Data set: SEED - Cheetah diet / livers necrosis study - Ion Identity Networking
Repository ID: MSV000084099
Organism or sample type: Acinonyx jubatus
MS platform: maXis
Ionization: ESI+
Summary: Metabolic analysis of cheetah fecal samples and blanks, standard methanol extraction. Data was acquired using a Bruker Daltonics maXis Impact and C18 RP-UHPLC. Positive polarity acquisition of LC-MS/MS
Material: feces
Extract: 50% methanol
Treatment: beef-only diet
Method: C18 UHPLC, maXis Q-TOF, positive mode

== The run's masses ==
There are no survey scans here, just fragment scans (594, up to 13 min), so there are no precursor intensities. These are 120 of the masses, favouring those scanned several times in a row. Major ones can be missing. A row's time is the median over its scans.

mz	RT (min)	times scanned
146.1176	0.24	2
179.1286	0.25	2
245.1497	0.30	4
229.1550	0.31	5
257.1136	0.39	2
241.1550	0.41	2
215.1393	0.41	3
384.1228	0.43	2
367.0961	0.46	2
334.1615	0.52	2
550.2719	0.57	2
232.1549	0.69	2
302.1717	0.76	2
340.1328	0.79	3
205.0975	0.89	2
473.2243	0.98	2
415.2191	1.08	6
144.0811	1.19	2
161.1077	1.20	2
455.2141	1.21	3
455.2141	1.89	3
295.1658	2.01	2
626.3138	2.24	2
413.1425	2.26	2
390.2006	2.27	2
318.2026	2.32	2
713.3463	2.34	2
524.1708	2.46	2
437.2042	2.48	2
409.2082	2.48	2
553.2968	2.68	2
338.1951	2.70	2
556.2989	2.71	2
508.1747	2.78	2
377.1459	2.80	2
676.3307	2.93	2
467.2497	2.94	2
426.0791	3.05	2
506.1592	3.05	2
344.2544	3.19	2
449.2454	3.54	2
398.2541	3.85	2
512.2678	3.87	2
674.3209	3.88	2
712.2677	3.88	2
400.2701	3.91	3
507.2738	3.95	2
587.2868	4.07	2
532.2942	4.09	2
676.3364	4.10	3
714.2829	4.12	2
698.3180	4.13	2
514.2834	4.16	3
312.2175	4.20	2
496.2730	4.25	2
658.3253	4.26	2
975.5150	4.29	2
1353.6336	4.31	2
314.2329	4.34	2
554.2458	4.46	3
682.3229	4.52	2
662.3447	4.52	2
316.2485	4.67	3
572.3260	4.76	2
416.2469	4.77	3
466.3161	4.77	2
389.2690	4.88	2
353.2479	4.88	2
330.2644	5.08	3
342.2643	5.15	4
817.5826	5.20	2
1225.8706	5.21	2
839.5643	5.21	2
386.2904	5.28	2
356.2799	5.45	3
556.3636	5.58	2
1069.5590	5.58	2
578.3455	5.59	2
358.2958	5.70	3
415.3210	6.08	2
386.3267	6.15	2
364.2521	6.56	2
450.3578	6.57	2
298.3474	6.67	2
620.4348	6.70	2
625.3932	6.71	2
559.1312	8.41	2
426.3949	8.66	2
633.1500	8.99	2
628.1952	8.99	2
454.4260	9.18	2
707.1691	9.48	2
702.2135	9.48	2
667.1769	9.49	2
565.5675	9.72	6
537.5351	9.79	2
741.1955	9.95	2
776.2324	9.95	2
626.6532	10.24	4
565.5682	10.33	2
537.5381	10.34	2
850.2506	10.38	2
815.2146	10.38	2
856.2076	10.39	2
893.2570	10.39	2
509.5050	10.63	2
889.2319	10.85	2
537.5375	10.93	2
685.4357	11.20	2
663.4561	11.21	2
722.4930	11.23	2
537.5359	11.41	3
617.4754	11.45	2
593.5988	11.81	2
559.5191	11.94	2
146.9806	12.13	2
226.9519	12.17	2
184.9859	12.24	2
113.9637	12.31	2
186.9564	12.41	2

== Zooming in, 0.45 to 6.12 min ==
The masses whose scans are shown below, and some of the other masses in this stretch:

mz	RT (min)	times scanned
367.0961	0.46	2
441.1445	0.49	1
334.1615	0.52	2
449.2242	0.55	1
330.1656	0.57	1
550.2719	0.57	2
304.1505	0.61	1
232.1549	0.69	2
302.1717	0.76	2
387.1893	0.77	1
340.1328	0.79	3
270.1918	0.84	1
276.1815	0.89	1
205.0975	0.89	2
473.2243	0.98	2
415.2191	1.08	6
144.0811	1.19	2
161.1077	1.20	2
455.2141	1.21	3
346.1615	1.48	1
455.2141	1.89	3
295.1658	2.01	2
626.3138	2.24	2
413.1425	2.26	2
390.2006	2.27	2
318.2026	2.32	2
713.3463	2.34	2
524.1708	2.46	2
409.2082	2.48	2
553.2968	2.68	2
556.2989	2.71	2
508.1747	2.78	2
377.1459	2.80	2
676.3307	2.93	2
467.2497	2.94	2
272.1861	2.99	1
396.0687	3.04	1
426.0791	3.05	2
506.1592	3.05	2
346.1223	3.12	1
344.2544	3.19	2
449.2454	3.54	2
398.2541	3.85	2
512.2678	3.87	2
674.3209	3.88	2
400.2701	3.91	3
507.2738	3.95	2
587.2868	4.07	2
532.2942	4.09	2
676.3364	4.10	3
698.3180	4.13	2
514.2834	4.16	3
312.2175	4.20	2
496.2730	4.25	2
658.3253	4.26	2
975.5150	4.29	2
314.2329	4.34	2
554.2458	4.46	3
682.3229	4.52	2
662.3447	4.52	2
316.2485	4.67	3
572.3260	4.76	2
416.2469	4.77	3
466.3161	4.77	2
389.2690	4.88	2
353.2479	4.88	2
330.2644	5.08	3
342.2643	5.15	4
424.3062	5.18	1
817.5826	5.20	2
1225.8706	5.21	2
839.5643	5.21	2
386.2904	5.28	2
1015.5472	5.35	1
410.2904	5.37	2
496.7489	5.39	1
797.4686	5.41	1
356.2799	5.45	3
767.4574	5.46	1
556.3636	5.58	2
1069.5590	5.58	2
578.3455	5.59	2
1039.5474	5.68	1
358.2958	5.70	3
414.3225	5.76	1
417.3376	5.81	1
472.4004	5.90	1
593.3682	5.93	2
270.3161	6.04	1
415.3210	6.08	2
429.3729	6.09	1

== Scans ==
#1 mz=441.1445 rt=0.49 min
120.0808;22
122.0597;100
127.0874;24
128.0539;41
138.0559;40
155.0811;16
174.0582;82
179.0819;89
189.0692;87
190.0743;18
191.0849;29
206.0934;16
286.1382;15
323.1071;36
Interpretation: Likely formula C18H24N4O7S ([M+H]+, ion C18H25N4O7S+). Class: Carboxylic acids and derivatives.
Peak formulas, by exact mass: 323.1071 C15H19N2O4S+ (loss of C3H6N2O3) | 286.1382 C16H20N3S+ (loss of C2H5NO7) | 206.0934 C10H12N3O2+ | 191.0849 C7H15N2O2S+ | 189.0692 C7H13N2O2S+ | 179.0819 C9H11N2O2+ | 174.0582 C7H12NO2S+ | 155.0811 C7H11N2O2+ | 138.0559 C7H8NO2+ | 128.0539 C6H10NS+ | 127.0874 C6H11N2O+ | 122.0597 C7H8NO+ | 120.0808 C8H10N+

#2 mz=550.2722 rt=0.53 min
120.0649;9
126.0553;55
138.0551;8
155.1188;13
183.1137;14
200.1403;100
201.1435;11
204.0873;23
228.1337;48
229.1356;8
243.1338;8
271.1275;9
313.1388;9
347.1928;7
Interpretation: Likely formula C22H39N5O11 ([M+H]+, ion C22H40N5O11+).
Peak formulas, by exact mass: 347.1928 C14H27N4O6+ | 243.1338 C11H19N2O4+ | 228.1337 C10H18N3O3+ | 204.0873 C8H14NO5+ | 200.1403 C9H18N3O2+ | 183.1137 C9H15N2O2+ | 155.1188 C8H15N2O+ | 138.0551 C7H8NO2+ | 126.0553 C6H8NO2+ | 120.0649 C4H10NO3+
Possible structures for C22H39N5O11 [M+H]+ (probability): 0.07 CC(=O)NC1C(OC(C)C(NC(=O)C(CC(C)C)NC(=O)C(N)CC(N)=O)C(=O)O)OC(CO)C(O)C1O (in silico) | 0.07 CC(=O)NC1C(NC(=O)CC(N)C(=O)NC(CC(C)C)C(=O)NC(C(=O)O)C(C)O)OC(CO)C(O)C1O (in silico) | 0.03 CCC(C)C(NC(=O)C(N)CC(N)=O)C(=O)NC(C(=O)O)C(C)OC1OC(CO)C(O)C(O)C1NC(C)=O (in silico) | 0.83 other

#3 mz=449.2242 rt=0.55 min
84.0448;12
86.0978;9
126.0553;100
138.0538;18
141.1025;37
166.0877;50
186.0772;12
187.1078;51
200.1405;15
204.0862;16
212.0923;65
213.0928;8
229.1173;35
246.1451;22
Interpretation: Likely formula C18H32N4O9 ([M+H]+, ion C18H33N4O9+).
Peak formulas, by exact mass: 246.1451 C10H20N3O4+ | 212.0923 C10H14NO4+ | 204.0862 C8H14NO5+ | 200.1405 C9H18N3O2+ | 187.1078 C8H15N2O3+ | 186.0772 C8H12NO4+ | 141.1025 C7H13N2O+ | 138.0538 C5H6N4O+• | 126.0553 C6H8NO2+ | 84.0448 C4H6NO+
Possible structures for C18H32N4O9 [M+H]+ (probability): 0.12 CC(=O)NC1C(NC(=O)CC(N)C(=O)NC(CC(C)C)C(=O)O)OC(CO)C(O)C1O (in silico) | 0.05 CCC(C)C(NC(=O)C(N)CC(=O)NC1OC(CO)C(O)C(O)C1NC(C)=O)C(=O)O (in silico) | 0.83 other

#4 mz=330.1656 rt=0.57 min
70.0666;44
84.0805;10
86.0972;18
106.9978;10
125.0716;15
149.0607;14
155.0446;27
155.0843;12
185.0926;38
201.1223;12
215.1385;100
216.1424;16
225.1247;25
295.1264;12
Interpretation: Tentative composition C14H24N3O6+.
Peak formulas, by exact mass: 225.1247 C11H17N2O3+ (loss of C3H7NO3) | 215.1385 C10H19N2O3+ (loss of C4H5NO3) | 185.0926 C8H13N2O3+ (loss of C6H11NO3) | 155.0446 C6H7N2O3+ (loss of C8H17NO3) | 149.0607 C9H9O2+ (loss of C5H15N3O4) | 125.0716 C6H9N2O+ | 106.9978 C2H3O5+ | 86.0972 C5H12N+ | 84.0805 C5H10N+
Possible structures for C14H23N3O6 [M+H]+ (probability): 0.10 Asp-Pro-Val, CC(C)C(NC(=O)C1CCCN1C(=O)C(N)CC(=O)O)C(=O)O | 0.06 CCCC(NC(=O)C1CCCN1C(=O)C(N)CC(=O)O)C(=O)O (in silico) | 0.05 Pro-Asp-Val, CC(C)C(NC(=O)C(CC(=O)O)NC(=O)C1CCCN1)C(=O)O | 0.79 other

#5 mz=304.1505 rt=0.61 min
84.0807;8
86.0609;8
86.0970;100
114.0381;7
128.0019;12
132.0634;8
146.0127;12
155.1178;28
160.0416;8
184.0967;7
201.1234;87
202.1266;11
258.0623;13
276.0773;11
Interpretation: Ion formula C12H22N3O6+; adduct and structure open.
Peak formulas, by exact mass: 201.1234 C9H17N2O3+ (loss of C3H5NO3) | 184.0967 C9H14NO3+ (loss of C3H8N2O3) | 155.1178 C8H15N2O+ (loss of C4H7NO5) | 86.0970 C5H12N+ | 86.0609 C4H8NO+ | 84.0807 C5H10N+
Possible structures for C12H21N3O6 [M+H]+ (probability): 0.07 Gly-Ile-Asp, CCC(C)C(NC(=O)CN)C(=O)NC(CC(=O)O)C(=O)O | 0.06 Asp-Ile-Gly, CCC(C)C(NC(=O)C(N)CC(=O)O)C(=O)NCC(=O)O | 0.04 Asp-Leu-Gly, CC(C)CC(NC(=O)C(N)CC(=O)O)C(=O)NCC(=O)O | 0.83 other

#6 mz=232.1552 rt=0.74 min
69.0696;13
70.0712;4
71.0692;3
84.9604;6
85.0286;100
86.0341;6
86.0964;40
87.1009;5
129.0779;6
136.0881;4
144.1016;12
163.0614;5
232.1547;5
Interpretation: Ion formula C11H22NO4+; adduct and structure open.
Peak formulas, by exact mass: 232.1547 C11H22NO4+ precursor | 144.1016 C7H14NO2+ (loss of C4H8O2) | 86.0964 C5H12N+ (loss of C6H10O4) | 85.0286 C4H5O2+ (loss of C7H17NO2) | 69.0696 C5H9+ (loss of C6H13NO4)

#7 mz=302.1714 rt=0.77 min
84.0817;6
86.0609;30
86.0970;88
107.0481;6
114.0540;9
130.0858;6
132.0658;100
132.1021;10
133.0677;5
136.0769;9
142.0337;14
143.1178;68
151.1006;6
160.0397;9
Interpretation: Likely formula C13H23N3O5 ([M+H]+, ion C13H24N3O5+). Class: Carboxylic acids and derivatives.
Peak formulas, by exact mass: 160.0397 C9H6NO2+ | 143.1178 C7H15N2O+ (loss of C6H9NO4) | 136.0769 C8H10NO+ (loss of C5H14N2O4) | 132.1021 C6H14NO2+ (loss of C7H10N2O3) | 132.0658 C5H10NO3+ (loss of C8H14N2O2) | 130.0858 C6H12NO2+ (loss of C7H12N2O3) | 86.0970 C5H12N+ | 86.0609 C4H8NO+ | 84.0817 C5H10N+
Possible structures for C13H23N3O5 [M+H]+ (probability): 0.20 CC(C)CC(NC(=O)CN)C(=O)N1CC(O)CC1C(=O)O | 0.06 CCC(C)C(NC(=O)CN)C(=O)N1CC(O)CC1C(=O)O (in silico) | 0.74 other

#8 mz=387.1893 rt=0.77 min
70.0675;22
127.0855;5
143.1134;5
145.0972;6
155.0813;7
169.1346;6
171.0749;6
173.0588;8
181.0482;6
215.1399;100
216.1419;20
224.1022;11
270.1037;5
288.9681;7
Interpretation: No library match. No confident formula. Fragments with one fitting formula: 169.1346 C9H17N2O+, 145.0972 C6H13N2O2+.

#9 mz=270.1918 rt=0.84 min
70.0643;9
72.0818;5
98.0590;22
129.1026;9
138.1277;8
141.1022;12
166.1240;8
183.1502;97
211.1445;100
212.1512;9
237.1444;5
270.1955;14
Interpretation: Likely formula C12H23N5O2 ([M+H]+, ion C12H24N5O2+). Class: Carboxylic acids and derivatives.
Peak formulas, by exact mass: 270.1955 C12H24N5O2+ precursor | 212.1512 C9H18N5O+ (loss of C3H6O) | 211.1445 C11H19N2O2+ (loss of CH5N3) | 183.1502 C10H19N2O+ (loss of C2H5N3O) | 166.1240 C10H16NO+ (loss of C2H8N4O) | 141.1022 C7H13N2O+ (loss of C5H11N3O) | 138.1277 C9H16N+ (loss of C3H8N4O2) | 129.1026 C6H13N2O+ (loss of C6H11N3O) | 72.0818 C4H10N+ (loss of C8H14N4O2) | 70.0643 C4H8N+
Possible structures for C12H23N5O2 [M+H]+ (probability): 0.44 cyclo(L-Leu-Arg), CC(C)CC1NC(=O)C(CCCNC(=N)N)NC1=O | 0.07 CCC(C)C1NC(=O)C(CCCNC(=N)N)NC1=O (in silico) | 0.49 other

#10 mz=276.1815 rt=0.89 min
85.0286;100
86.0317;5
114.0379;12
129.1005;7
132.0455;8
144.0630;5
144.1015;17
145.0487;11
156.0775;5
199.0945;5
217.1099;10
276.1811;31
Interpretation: acylcarnitine; CAR 6:0;O; C13H25NO5; [M+H]+. Only the carbons, unsaturation and extra oxygens of the chain are known.
Peak formulas, by exact mass: 276.1811 C13H26NO5+ precursor | 144.1015 C7H14NO2+ (loss of C6H12O3) | 132.0455 C8H6NO+ | 85.0286 C4H5O2+ (loss of C9H21NO3)

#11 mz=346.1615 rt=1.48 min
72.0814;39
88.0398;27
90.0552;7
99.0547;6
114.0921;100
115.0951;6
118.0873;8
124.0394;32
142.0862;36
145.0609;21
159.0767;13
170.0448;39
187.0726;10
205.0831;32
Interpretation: Likely formula C14H23N3O7 ([M+H]+, ion C14H24N3O7+). Class: Polypeptides.
Peak formulas, by exact mass: 205.0831 C7H13N2O5+ (loss of C7H11NO2) | 187.0726 C7H11N2O4+ (loss of C7H13NO3) | 170.0448 C7H8NO4+ (loss of C7H16N2O3) | 159.0767 C6H11N2O3+ (loss of C8H13NO4) | 145.0609 C5H9N2O3+ | 142.0862 C7H12NO2+ | 124.0394 C6H6NO2+ | 118.0873 C5H12NO2+ | 114.0921 C6H12NO+ | 99.0547 C4H7N2O+ | 90.0552 C3H8NO2+ | 88.0398 C3H6NO2+ | 72.0814 C4H10N+
Possible structures for C14H23N3O7 [M+H]+ (probability): 0.22 CC(=O)NC(C(=O)NC(CC(=O)O)C(=O)NC(C)C(=O)O)C(C)C (in silico) | 0.03 CC(=O)NC(C(=O)NC(C)C(=O)NC(CC(=O)O)C(=O)O)C(C)C | 0.75 other

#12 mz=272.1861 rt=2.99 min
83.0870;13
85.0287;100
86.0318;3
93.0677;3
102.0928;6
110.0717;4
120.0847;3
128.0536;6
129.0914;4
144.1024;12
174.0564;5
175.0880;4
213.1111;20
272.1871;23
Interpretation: CAR 7:1, C14H25NO4, [M+H]+; acylcarnitine by its class-specific fragments. The chain is known only by its carbons and double bonds.
Peak formulas, by exact mass: 272.1871 C14H26NO4+ precursor | 144.1024 C7H14NO2+ (loss of C7H12O2) | 129.0914 C7H13O2+ (loss of C7H13NO2) | 85.0287 C4H5O2+ (loss of C10H21NO2)

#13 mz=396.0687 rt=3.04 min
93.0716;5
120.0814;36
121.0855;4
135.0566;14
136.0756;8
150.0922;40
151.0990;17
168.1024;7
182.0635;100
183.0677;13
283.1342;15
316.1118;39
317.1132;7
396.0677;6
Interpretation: Likely formula C16H17N3O5S2 ([M+H]+, ion C16H18N3O5S2+).
Peak formulas, by exact mass: 396.0677 C16H18N3O5S2+ precursor | 316.1118 C16H18N3O2S+ (loss of SO3) | 182.0635 C9H12NOS+ | 168.1024 C9H14NO2+ | 151.0990 C9H13NO+• | 150.0922 C9H12NO+ | 136.0756 C8H10NO+ | 120.0814 C8H10N+
Possible structures for C16H17N3O5S2 [M+H]+ (probability): 0.22 COc1c(C)cnc(CSc2nc3ccc(OS(=O)(=O)O)cc3[nH]2)c1C (in silico) | 0.78 other

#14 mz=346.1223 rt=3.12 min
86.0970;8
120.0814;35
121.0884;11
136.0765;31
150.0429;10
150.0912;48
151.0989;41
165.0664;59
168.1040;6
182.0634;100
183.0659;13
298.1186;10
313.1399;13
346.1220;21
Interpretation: Ion formula C17H20N3O3S+; adduct and structure open. Class: Benzimidazoles.
Peak formulas, by exact mass: 346.1220 C17H20N3O3S+ precursor | 298.1186 C16H16N3O3+ (loss of CH4S) | 182.0634 C9H12NOS+ (loss of C8H8N2O2) | 165.0664 C8H9N2O2+ (loss of C9H11NOS) | 151.0989 C9H13NO+• | 150.0912 C9H12NO+ (loss of C8H8N2O2S) | 150.0429 C7H6N2O2+• | 136.0765 C8H10NO+ | 121.0884 C8H11N+• | 120.0814 C8H10N+ | 86.0970 C5H12N+

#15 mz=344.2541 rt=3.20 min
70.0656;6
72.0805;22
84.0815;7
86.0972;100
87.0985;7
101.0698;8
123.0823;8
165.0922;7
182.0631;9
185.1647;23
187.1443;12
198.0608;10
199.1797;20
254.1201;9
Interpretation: Ion formula C17H34N3O4+; adduct and structure open.
Peak formulas, by exact mass: 187.1443 C9H19N2O2+ (loss of C8H15NO2) | 185.1647 C10H21N2O+ (loss of C7H13NO3) | 165.0922 C10H13O2+ | 86.0972 C5H12N+ | 84.0815 C5H10N+ | 72.0805 C4H10N+ | 70.0656 C4H8N+
Possible structures for C17H33N3O4 [M+H]+ (probability): 0.08 Leu-Ile-Val, CCC(C)C(NC(=O)C(N)CC(C)C)C(=O)NC(C(=O)O)C(C)C | 0.08 Ile-Ile-Val, CCC(C)C(N)C(=O)NC(C(=O)NC(C(=O)O)C(C)C)C(C)CC | 0.07 Leu-Val-Ile, CCC(C)C(NC(=O)C(NC(=O)C(N)CC(C)C)C(C)C)C(=O)O | 0.77 other

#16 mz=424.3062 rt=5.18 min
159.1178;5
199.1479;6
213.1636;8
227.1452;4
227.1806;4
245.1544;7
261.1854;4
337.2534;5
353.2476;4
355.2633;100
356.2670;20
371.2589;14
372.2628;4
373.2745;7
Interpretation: Tentative composition C24H42NO5+.

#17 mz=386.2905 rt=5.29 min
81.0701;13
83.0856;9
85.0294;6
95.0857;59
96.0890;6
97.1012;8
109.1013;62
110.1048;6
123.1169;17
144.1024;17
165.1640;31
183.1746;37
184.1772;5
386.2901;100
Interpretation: Likely formula C21H39NO5 ([M+H]+, ion C21H40NO5+).
Peak formulas, by exact mass: 386.2901 C21H40NO5+ precursor | 183.1746 C12H23O+ | 165.1640 C12H21+ | 144.1024 C7H14NO2+ | 123.1169 C9H15+ | 109.1013 C8H13+ | 97.1012 C7H13+ | 95.0857 C7H11+ | 85.0294 C4H5O2+ | 83.0856 C6H11+ | 81.0701 C6H9+

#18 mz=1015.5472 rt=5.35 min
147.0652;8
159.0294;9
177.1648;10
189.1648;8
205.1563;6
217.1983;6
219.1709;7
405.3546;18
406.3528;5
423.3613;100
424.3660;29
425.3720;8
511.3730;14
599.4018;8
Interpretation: Tentative composition C51H83O20+. This scan alone may not settle the call.
Peak formulas, by exact mass: 599.4018 C29H59O12+ | 423.3613 C30H47O+ | 189.1648 C14H21+ | 177.1648 C13H21+ | 159.0294 C6H7O5+ | 147.0652 C6H11O4+

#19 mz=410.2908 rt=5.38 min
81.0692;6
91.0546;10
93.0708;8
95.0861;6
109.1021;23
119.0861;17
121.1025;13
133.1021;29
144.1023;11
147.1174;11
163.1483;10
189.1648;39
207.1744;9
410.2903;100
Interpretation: Likely formula C23H39NO5 ([M+H]+, ion C23H40NO5+).
Peak formulas, by exact mass: 410.2903 C23H40NO5+ precursor | 207.1744 C14H23O+ | 189.1648 C14H21+ | 163.1483 C12H19+ | 147.1174 C11H15+ | 144.1023 C7H14NO2+ | 133.1021 C10H13+ | 119.0861 C9H11+ | 109.1021 C8H13+ | 95.0861 C7H11+ | 93.0708 C7H9+ | 91.0546 C7H7+ | 81.0692 C6H9+

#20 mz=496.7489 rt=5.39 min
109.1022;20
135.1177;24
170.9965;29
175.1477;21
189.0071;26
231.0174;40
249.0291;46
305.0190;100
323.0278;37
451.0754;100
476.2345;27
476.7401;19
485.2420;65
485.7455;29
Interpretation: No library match. No confident formula. Fragments with one fitting formula: 135.1177 C10H15+.

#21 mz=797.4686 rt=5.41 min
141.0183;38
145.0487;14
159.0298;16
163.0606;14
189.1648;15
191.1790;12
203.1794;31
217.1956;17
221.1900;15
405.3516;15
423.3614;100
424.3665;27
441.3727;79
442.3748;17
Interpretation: [M+H]+ of C42H68O14; a weak lead is Soyasaponin III, CC1(C)CC(O)C2(C)CCC3(C)C(=CCC4C5(C)CCC(OC6OC(C(=O)O)C(O)C(O)C6OC6OC(CO)C(O)C(O)C6O)C(C)(CO)C5CCC43C)C2C1 or something close to it. Class: Prenol lipids.
Peak formulas, by exact mass: 441.3727 C30H49O2+ | 423.3614 C30H47O+ | 405.3516 C30H45+ | 221.1900 C15H25O+ | 217.1956 C16H25+ | 203.1794 C15H23+ | 191.1790 C14H23+ | 189.1648 C14H21+ | 163.0606 C6H11O5+ | 159.0298 C6H7O5+ | 141.0183 C6H5O4+

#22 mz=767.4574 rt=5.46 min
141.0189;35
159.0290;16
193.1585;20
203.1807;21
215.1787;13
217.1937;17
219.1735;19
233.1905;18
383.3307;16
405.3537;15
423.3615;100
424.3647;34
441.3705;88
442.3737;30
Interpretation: Likely Soyasaponin IV, CC1(C)CC(O)C2(C)CCC3(C)C(=CCC4C5(C)CCC(OC6OC(C(=O)O)C(O)C(O)C6OC6OCC(O)C(O)C6O)C(C)(CO)C5CCC43C)C2C1 or a close isomer (C41H66O13, [M+H]+).
Peak formulas, by exact mass: 423.3615 C30H47O+ | 405.3537 C30H45+ | 383.3307 C27H43O+ | 233.1905 C16H25O+ | 203.1807 C15H23+ | 193.1585 C13H21O+ | 159.0290 C6H7O5+ | 141.0189 C6H5O4+
Possible structures for C41H66O13 [M+H]+ (probability): 0.31 Soyasaponin IV, CC1(C)CC(O)C2(C)CCC3(C)C(=CCC4C5(C)CCC(OC6OC(C(=O)O)C(O)C(O)C6OC6OCC(O)C(O)C6O)C(C)(CO)C5CCC43C)C2C1 | 0.05 CC1(C)CC(O)C2(C)CCC3(C)C(=CCC4C5(C)CCC(OC6OC(C(=O)O)C(O)C(O)C6OC6OC(CO)C(O)C6O)C(C)(CO)C5CCC43C)C2C1 | 0.64 other

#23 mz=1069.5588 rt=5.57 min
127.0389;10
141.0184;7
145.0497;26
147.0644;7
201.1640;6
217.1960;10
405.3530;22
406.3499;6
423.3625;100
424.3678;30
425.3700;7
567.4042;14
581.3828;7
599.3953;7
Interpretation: Likely Soyasaponin bg, CC1=C(O)C(=O)CC(OC2CC(C)(C)CC3C4=CCC5C6(C)CCC(OC7OC(C(=O)O)C(O)C(O)C7OC7OC(CO)C(O)C(O)C7OC7OC(C)C(O)C(O)C7O)C(C)(CO)C6CCC5(C)C4(C)CCC23C)O1 or a close isomer (C54H84O21, [M+H]+).
Peak formulas, by exact mass: 599.3953 C36H55O7+ | 423.3625 C30H47O+ | 405.3530 C30H45+ | 217.1960 C16H25+ | 201.1640 C15H21+ | 145.0497 C6H9O4+ | 141.0184 C6H5O4+ | 127.0389 C6H7O3+

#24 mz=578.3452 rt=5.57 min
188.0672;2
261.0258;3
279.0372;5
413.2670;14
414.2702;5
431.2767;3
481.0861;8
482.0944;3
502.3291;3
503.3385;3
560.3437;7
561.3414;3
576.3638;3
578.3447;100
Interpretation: [M+Na]+ of C33H49NO6; a weak lead is Phe-CA, CC(CCC(=O)NC(Cc1ccccc1)C(=O)O)C1CCC2C3C(O)CC4CC(O)CCC4(C)C3CC(O)C12C or something close to it.

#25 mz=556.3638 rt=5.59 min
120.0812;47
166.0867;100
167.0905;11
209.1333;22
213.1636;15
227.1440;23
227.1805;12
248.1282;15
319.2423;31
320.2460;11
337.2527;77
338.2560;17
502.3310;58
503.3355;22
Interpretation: Comes out with scan 24, and the two masses fit one molecule, C33H49NO6, as [M+Na]+ there and [M+H]+ here. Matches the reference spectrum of Phe-CA. Formula C33H49NO6, ion [M+H]+, structure CC(CCC(=O)NC(Cc1ccccc1)C(=O)O)C1CCC2C3C(O)CC4CC(O)CCC4(C)C3CC(O)C12C.
Peak formulas, by exact mass: 502.3310 C33H44NO3+ (loss of 3 H2O) | 337.2527 C24H33O+ | 319.2423 C24H31+ | 248.1282 C14H18NO3+ | 227.1805 C17H23+ | 227.1440 C16H19O+ | 213.1636 C16H21+ | 209.1333 C16H17+ | 166.0867 C9H12NO2+ | 120.0812 C8H10N+ phenylalanine immonium

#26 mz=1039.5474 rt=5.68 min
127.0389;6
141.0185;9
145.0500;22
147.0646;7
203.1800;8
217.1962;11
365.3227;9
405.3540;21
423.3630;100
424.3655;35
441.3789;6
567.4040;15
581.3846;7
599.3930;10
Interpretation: Likely 3-Rha(1-2)Ara(1-2)GluA-22-DDMP Soyasaponenol B (NMR), CC1=C(O)C(=O)CC(OC2CC(C)(C)CC3C4=CCC5C6(C)CCC(OC7OC(C(=O)O)C(O)C(O)C7OC7OCC(O)C(O)C7OC7OC(C)C(O)C(O)C7O)C(C)(CO)C6CCC5(C)C4(C)CCC23C)O1 or a close isomer (C53H82O20, [M+H]+). Class: Organooxygen compounds.
Peak formulas, by exact mass: 599.3930 C36H55O7+ | 581.3846 C36H53O6+ | 423.3630 C30H47O+ | 405.3540 C30H45+ | 365.3227 C27H41+ | 217.1962 C16H25+ | 203.1800 C15H23+ | 147.0646 C6H11O4+ | 145.0500 C6H9O4+ | 141.0185 C6H5O4+ | 127.0389 C6H7O3+

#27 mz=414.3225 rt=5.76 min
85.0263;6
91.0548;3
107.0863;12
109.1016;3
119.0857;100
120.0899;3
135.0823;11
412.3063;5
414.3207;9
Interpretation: Tentative composition C23H44NO5+.
Peak formulas, by exact mass: 414.3207 C23H44NO5+ precursor | 119.0857 C9H11+ | 107.0863 C8H11+

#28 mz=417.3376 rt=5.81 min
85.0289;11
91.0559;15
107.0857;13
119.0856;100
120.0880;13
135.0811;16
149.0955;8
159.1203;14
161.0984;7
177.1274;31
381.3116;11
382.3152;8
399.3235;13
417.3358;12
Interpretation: Tentative composition C27H45O3+. Class: Steroids and steroid derivatives. This scan alone may not settle the call.
Peak formulas, by exact mass: 177.1274 C12H17O+ | 149.0955 C10H13O+ | 135.0811 C9H11O+ | 119.0856 C9H11+ | 107.0857 C8H11+ | 85.0289 C4H5O2+
Possible structures for C27H44O3 [M+H]+ (probability): 0.04 CC(C(O)CCC(C)(C)O)C1CCC2C3CC=C4CC(=O)CCC4(C)C3CCC12C | 0.03 7alpha,25-dihydroxy-4-cholesten-3-one, CC(CCCC(C)(C)O)C1CCC2C3C(O)CC4=CC(=O)CCC4(C)C3CCC12C | 0.03 7alpha,24-dihydroxycholest-4-en-3-one, CC(C)C(O)CCC(C)C1CCC2C3C(O)CC4=CC(=O)CCC4(C)C3CCC12C | 0.03 CC(C)CCCC(C)(O)C1CCC2C3CC(O)C4=CC(=O)CCC4(C)C3CCC21C | 0.87 other

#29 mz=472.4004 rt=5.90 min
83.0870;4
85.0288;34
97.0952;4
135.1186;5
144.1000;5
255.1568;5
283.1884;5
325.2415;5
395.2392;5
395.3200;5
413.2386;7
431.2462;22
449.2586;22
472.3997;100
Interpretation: Ion formula C27H54NO5+; adduct and structure open. This scan alone may not settle the call.

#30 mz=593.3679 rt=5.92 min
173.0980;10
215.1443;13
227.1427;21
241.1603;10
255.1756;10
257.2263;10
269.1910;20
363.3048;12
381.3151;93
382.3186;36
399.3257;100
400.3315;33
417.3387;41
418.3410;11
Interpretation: Likely formula C33H52O9 ([M+H]+, ion C33H53O9+).
Peak formulas, by exact mass: 417.3387 C27H45O3+ (loss of C6H8O6) | 399.3257 C27H43O2+ (loss of C6H10O7) | 381.3151 C27H41O+ | 363.3048 C27H39+ | 269.1910 C19H25O+ | 257.2263 C19H29+ | 255.1756 C18H23O+ | 241.1603 C17H21O+ | 227.1427 C16H19O+ | 215.1443 C15H19O+

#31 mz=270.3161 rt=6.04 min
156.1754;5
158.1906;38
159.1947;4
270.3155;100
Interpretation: [M]+ of C18H40N, probably Dimethyldioctylammonium, CCCCCCCC[N+](C)(C)CCCCCCCC. Class: Organonitrogen compounds.
Peak formulas, by exact mass: 270.3155 C18H40N+ precursor | 158.1906 C10H24N+ (loss of C8H16) | 156.1754 C10H22N+ (loss of C8H18)
Possible structures for C18H40N [M]+ (probability): 0.83 Dimethyldioctylammonium, CCCCCCCC[N+](C)(C)CCCCCCCC | 0.17 other

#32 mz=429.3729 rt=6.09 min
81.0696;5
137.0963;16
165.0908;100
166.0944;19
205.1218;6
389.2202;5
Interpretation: Likely formula C29H48O2 ([M+H]+, ion C29H49O2+). Class: Prenol lipids.
Peak formulas, by exact mass: 205.1218 C13H17O2+ | 165.0908 C10H13O2+ | 137.0963 C9H13O+ | 81.0696 C6H9+
Possible structures for C29H48O2 [M+H]+ (probability): 0.19 Cc1c(C)c2c(c(C)c1O)CCC(C)(C=CCC(C)CCCC(C)CCCC(C)C)O2 | 0.05 Cc1c(C)c2c(c(C)c1O)CCC(C)(CCCC(C)CCCC(C)CCC1CC1C)O2 | 0.04 C=C(C)C(CCC(C)CCCC(C)C)CCC1(C)CCc2c(C)c(O)c(C)c(C)c2O1 | 0.03 CCCCCCCCCCCCCC=CCC1(C)CCc2c(C)c(O)c(C)c(C)c2O1 | 0.69 other

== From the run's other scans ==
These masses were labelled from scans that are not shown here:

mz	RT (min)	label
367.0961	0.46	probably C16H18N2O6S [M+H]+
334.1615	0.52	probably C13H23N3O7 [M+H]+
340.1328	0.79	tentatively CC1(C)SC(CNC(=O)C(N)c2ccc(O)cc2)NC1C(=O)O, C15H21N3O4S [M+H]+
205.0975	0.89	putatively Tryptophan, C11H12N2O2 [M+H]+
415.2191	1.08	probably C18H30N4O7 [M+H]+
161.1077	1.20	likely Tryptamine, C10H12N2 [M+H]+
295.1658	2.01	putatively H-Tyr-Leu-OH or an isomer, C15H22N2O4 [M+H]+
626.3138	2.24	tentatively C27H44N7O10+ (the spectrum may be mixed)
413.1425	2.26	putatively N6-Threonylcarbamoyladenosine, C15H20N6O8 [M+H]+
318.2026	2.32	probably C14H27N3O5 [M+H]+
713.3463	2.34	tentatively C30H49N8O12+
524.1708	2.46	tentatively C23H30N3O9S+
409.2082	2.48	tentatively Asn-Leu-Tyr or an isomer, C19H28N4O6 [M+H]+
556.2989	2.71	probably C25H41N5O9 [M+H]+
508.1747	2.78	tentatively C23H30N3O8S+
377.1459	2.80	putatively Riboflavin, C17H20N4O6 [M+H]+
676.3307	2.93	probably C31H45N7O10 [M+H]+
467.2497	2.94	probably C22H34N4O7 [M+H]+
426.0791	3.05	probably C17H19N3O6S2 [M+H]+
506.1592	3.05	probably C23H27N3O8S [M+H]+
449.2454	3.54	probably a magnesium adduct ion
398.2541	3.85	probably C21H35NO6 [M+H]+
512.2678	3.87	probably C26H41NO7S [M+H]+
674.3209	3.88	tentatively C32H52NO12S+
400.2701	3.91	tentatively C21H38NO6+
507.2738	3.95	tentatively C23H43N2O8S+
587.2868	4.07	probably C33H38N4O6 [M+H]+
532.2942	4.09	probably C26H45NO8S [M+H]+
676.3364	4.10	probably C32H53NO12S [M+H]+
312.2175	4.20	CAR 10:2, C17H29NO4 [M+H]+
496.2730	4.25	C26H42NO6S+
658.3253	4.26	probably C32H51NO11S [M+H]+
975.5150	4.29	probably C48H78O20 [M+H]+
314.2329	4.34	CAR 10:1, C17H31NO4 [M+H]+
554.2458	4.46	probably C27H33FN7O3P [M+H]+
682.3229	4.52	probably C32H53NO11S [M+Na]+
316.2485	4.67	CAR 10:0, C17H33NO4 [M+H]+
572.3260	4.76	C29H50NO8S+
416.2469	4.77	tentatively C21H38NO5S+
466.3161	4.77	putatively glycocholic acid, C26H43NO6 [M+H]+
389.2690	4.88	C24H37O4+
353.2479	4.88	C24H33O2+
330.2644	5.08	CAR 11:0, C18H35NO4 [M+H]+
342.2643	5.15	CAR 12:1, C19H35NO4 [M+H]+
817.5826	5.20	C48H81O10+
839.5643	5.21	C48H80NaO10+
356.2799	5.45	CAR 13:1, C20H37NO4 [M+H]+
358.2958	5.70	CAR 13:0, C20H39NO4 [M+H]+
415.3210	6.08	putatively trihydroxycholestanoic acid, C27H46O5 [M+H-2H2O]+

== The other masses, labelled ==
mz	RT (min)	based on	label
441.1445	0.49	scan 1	probably C18H24N4O7S [M+H]+
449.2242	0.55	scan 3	probably C18H32N4O9 [M+H]+
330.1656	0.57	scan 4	tentatively C14H24N3O6+
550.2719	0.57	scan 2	probably C22H39N5O11 [M+H]+
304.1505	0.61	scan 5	C12H22N3O6+
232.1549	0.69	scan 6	C11H22NO4+
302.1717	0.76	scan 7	probably C13H23N3O5 [M+H]+
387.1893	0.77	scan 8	unknown
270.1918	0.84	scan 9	probably C12H23N5O2 [M+H]+
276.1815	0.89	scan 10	CAR 6:0;O, C13H25NO5 [M+H]+
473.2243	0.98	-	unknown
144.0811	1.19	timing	probably [M+H-NH3]+ of the molecule that gives 161.1077 (likely Tryptamine)
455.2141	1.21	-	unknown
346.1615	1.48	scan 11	probably C14H23N3O7 [M+H]+
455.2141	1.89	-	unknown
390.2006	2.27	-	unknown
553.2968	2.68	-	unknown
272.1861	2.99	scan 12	CAR 7:1, C14H25NO4 [M+H]+
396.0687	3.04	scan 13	probably C16H17N3O5S2 [M+H]+
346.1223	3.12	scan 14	C17H20N3O3S+
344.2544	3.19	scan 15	C17H34N3O4+
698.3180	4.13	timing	probably [M+Na]+ of the molecule that gives 676.3364 (C32H53NO12S)
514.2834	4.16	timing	probably [M+H-H2O]+ of the molecule that gives 532.2942 (C26H45NO8S)
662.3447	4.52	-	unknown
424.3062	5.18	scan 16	tentatively C24H42NO5+
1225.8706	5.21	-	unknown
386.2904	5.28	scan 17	probably C21H39NO5 [M+H]+
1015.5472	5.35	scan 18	tentatively C51H83O20+
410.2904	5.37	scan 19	probably C23H39NO5 [M+H]+
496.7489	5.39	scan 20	unknown
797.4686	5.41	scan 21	tentatively Soyasaponin III or an isomer, C42H68O14 [M+H]+
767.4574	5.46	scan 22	likely Soyasaponin IV or an isomer, C41H66O13 [M+H]+
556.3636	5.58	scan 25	putatively Phe-CA, C33H49NO6 [M+H]+
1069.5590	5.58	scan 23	likely Soyasaponin bg or an isomer, C54H84O21 [M+H]+
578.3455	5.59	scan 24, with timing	probably [M+Na]+ of the molecule that gives 556.3636 (putatively Phe-CA)
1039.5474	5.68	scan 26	likely 3-Rha(1-2)Ara(1-2)GluA-22-DDMP Soyasaponenol B (NMR) or an isomer, C53H82O20 [M+H]+
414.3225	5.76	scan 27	tentatively C23H44NO5+
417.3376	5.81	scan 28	tentatively C27H45O3+
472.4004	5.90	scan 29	probably C27H54NO5+
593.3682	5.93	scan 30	probably C33H52O9 [M+H]+
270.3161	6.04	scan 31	likely Dimethyldioctylammonium, C18H40N [M]+, usually a lab contaminant
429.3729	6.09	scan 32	probably C29H48O2 [M+H]+

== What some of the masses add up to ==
- At 1.20 min, 2 masses probably come from one molecule, likely Tryptamine (C10H12N2): 161.1077 [M+H]+ and 144.0811 [M+H-NH3]+.
- At 4.09 min, 2 masses probably come from one molecule, C26H45NO8S: 532.2942 [M+H]+ and 514.2834 [M+H-H2O]+.
- At 4.10 min, 2 masses probably come from one molecule, C32H53NO12S: 676.3364 [M+H]+ and 698.3180 [M+Na]+.
- At 5.58 min, 2 masses probably come from one molecule, putatively Phe-CA (C33H49NO6): 556.3636 [M+H]+ and 578.3455 [M+Na]+.